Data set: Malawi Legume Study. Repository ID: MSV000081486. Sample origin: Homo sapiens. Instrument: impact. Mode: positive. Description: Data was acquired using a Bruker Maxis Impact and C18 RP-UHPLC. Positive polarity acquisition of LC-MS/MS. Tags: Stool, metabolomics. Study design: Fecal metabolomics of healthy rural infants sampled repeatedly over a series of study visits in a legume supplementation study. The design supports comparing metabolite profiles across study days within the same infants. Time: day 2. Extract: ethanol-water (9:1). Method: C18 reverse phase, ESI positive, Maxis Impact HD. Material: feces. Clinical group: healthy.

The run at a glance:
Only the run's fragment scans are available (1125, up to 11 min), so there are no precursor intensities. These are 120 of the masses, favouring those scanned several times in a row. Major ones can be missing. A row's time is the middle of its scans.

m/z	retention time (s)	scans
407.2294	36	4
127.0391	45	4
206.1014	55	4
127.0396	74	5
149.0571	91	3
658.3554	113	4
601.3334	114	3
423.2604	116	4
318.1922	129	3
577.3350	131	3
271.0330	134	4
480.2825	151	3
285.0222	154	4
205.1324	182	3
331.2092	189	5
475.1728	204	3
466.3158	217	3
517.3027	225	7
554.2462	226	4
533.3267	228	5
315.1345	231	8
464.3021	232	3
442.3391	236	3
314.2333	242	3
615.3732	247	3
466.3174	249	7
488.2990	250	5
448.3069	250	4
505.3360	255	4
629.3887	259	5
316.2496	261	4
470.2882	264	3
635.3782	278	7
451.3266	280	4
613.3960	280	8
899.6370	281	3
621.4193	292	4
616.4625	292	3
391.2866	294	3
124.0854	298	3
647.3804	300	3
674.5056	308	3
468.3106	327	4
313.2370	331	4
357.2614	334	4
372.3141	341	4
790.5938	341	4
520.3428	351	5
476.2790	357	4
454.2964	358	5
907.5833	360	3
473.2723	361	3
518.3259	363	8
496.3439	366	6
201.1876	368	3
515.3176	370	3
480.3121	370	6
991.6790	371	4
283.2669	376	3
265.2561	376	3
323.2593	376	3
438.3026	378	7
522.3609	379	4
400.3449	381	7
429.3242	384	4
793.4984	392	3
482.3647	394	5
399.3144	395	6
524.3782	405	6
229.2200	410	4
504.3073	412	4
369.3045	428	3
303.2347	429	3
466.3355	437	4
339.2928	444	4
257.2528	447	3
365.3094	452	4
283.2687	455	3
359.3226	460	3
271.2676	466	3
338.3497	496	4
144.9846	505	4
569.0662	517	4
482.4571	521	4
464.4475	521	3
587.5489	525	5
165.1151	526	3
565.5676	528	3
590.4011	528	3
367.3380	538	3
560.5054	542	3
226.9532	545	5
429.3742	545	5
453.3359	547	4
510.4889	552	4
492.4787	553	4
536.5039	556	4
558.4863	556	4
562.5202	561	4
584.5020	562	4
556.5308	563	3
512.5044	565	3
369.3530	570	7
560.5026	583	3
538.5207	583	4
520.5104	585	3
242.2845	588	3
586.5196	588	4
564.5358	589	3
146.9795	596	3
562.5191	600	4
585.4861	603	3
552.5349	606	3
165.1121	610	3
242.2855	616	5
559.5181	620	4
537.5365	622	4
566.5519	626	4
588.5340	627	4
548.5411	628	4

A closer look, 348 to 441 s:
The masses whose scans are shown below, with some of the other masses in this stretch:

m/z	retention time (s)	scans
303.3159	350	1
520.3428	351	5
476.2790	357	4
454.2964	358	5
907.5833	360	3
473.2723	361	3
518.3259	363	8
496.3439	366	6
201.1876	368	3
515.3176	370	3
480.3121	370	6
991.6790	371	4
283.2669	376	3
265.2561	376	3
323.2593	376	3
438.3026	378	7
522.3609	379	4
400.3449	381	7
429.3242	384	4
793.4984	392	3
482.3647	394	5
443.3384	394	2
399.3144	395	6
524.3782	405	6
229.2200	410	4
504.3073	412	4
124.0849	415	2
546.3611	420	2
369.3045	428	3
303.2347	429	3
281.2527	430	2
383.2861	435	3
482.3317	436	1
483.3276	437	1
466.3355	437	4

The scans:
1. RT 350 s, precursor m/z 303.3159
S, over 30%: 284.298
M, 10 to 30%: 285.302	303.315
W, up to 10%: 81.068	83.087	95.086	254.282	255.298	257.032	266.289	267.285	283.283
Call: Low-mass fragments fit 95.086 C7H11+, 83.087 C6H11+. Formula: undetermined. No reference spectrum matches.

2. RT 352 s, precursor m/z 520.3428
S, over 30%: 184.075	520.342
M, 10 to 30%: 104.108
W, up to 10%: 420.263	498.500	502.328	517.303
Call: lysophosphatidylcholine; LPC 18:2; C26H50NO7P; [M+H]+.
Peak assignments:
  104.108 C5H14NO+
  184.075 C12H10NO+
  502.328 C26H49NO6P+ loss of H2O
  520.342 precursor

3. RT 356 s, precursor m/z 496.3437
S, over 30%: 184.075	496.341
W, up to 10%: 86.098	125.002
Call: The ion is C24H51NO7P+. (p = 0.99).
Peak assignments:
  86.098 C5H12N+
  184.075 C12H10NO+
  496.341 precursor

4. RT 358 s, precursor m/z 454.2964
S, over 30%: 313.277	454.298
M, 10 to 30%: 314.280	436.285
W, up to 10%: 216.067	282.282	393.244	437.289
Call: C21H44NO7P, seen as [M+H]+: LPE 16:0.
Peak assignments:
  436.285 C21H43NO6P+ loss of H2O
  454.298 precursor

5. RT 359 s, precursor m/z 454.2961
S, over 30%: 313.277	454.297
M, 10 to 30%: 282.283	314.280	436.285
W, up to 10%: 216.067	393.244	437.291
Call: Lipid LPE 16:0 (C21H44NO7P, [M+H]+), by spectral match.
Peak assignments:
  436.285 C21H43NO6P+ loss of H2O
  454.297 precursor

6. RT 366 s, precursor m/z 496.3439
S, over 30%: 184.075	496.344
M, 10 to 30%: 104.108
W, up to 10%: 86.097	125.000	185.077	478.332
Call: Lipid LPC 16:0 (C24H50NO7P, [M+H]+), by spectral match.
Peak assignments:
  86.097 C5H12N+
  104.108 C5H14NO+
  125.000 C2H6O4P+
  184.075 C12H10NO+
  478.332 C24H49NO6P+ loss of H2O
  496.344 precursor

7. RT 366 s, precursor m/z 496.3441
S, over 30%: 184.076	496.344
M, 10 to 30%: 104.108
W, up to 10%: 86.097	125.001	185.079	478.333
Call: Lipid LPC 16:0 (C24H51NO7P, [M]+), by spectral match.
Peak assignments:
  86.097 C5H12N+
  104.108 C5H14NO+
  184.076 C12H10NO+
  478.333 C24H49NO6P+ loss of H2O
  496.344 precursor

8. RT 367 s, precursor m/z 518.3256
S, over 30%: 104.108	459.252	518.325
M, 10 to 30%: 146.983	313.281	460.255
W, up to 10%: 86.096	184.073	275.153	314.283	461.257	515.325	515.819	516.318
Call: Comes out with scan 6, and together they fit one molecule, C24H50NO7P, as [M+H]+ there and [M+Na]+ here. Tentative: LPC 16:0 (C24H50NO7P, [M+Na]+).
Peak assignments:
  86.096 C5H12N+
  104.108 C5H14NO+
  146.983 C2H5NaO4P+
  459.252 C21H41NaO7P+ loss of C3H9N
  518.325 precursor

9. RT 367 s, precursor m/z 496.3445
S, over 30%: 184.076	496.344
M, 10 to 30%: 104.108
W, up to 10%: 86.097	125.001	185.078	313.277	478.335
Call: LPC 16:0, C24H50NO7P, [M+H]+ (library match).
Peak assignments:
  86.097 C5H12N+
  104.108 C5H14NO+
  184.076 C12H10NO+
  496.344 precursor

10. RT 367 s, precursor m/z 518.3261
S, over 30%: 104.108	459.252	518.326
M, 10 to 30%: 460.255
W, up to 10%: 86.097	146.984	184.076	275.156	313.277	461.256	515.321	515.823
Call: Appears at about the same time as scan 6, and the two masses fit one molecule, C24H50NO7P, as [M+H]+ there and [M+Na]+ here. C24H50NO7P, seen as [M+Na]+: LPC 16:0.
Peak assignments:
  86.097 C5H12N+
  104.108 C5H14NO+
  146.984 C4H4O4P+
  459.252 C21H41NaO7P+ loss of C3H9N
  518.326 precursor

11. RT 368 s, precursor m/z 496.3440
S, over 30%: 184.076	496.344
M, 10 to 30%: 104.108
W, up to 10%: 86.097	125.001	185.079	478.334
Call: Lipid LPC 16:0 (C24H50NO7P, [M+H]+), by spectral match.
Peak assignments:
  86.097 C5H12N+
  104.108 C5H14NO+
  125.001 C2H6O4P+
  184.076 C12H10NO+
  496.344 precursor

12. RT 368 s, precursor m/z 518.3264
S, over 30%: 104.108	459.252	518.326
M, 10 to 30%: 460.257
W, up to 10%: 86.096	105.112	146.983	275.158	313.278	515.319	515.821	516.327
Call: Appears at about the same time as scan 6, and the two masses fit one molecule, C24H50NO7P, as [M+H]+ there and [M+Na]+ here. C24H50NO7P, [M+Na]+: LPC 16:0 or an isomer (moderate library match).
Peak assignments:
  86.096 C5H12N+
  104.108 C5H14NO+
  146.983 C2H5NaO4P+
  459.252 C21H41NaO7P+ loss of C3H9N
  518.326 precursor

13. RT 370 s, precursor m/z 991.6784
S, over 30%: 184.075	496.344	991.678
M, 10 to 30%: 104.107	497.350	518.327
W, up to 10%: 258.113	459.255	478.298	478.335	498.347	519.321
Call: Appears at about the same time as scan 6, and together they fit one molecule, C24H50NO7P, as [M+H]+ there and [2M+H]+ here. The ion is then C48H101N2O14P2+.
Peak assignments:
  104.107 C5H14NO+
  184.075 C12H10NO+
  258.113 C15H16NO3+
  991.678 precursor

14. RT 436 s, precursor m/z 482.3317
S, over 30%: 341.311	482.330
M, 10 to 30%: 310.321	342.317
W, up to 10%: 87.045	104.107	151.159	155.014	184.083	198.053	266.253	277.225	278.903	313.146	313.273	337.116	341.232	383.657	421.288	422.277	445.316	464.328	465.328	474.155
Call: Precursor loses C2H8NO4P to 341.311. Low-mass fragments fit 104.107 C5H14NO+. Formula: undetermined. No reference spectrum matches.

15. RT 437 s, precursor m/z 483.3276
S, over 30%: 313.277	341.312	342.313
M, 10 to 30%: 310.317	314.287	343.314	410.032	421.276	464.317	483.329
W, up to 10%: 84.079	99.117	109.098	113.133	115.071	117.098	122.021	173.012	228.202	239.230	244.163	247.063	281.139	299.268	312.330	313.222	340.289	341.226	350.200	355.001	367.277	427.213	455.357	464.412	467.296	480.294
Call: Low-mass fragments fit 113.133 C8H17+, 99.117 C7H15+. Formula: undetermined. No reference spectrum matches.

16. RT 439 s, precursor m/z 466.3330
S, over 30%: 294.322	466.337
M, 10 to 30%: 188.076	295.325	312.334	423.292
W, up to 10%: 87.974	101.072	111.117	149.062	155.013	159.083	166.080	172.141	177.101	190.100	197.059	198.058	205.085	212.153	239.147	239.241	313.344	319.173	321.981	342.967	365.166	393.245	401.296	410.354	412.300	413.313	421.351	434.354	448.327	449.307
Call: Precursor loses 3 H2O to 412.300. Low-mass fragments fit 111.117 C8H15+, 101.072 C4H9N2O+. Formula: undetermined. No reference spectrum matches.

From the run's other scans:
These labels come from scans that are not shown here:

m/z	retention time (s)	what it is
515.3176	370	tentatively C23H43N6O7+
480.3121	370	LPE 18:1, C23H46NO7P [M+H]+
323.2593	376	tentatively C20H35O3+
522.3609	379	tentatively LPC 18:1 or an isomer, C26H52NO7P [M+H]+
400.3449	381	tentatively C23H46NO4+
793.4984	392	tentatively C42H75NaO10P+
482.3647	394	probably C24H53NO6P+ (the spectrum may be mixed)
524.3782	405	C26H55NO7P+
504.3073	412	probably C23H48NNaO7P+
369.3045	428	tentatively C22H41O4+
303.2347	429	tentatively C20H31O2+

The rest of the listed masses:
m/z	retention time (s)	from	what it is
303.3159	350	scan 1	unknown
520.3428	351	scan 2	LPC 18:2, C26H50NO7P [M+H]+
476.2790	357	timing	probably [M+Na]+ of the molecule that gives 454.2964 (putatively LPE 16:0)
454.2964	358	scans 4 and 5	putatively LPE 16:0, C21H44NO7P [M+H]+
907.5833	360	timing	probably [2M+H]+ of the molecule that gives 454.2964 (putatively LPE 16:0)
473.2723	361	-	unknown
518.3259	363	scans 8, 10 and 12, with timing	probably [M+Na]+ of the molecule that gives 496.3439 (putatively LPC 16:0)
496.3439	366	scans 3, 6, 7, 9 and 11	putatively LPC 16:0, C24H50NO7P [M+H]+
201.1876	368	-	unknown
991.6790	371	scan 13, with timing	probably [2M+H]+ of the molecule that gives 496.3439 (putatively LPC 16:0)
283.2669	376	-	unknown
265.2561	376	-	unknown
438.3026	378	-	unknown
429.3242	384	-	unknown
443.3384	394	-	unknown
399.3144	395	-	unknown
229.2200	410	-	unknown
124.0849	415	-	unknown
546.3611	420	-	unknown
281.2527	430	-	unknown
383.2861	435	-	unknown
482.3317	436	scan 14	unknown
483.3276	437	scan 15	unknown
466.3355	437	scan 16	unknown

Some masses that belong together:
- At 358 s, 3 masses probably come from one molecule, putatively LPE 16:0 (C21H44NO7P): 454.2964 [M+H]+, 476.2790 [M+Na]+ and 907.5833 [2M+H]+.
- At 366 s, 3 masses probably come from one molecule, putatively LPC 16:0 (C24H50NO7P): 496.3439 [M+H]+, 518.3259 [M+Na]+ and 991.6790 [2M+H]+.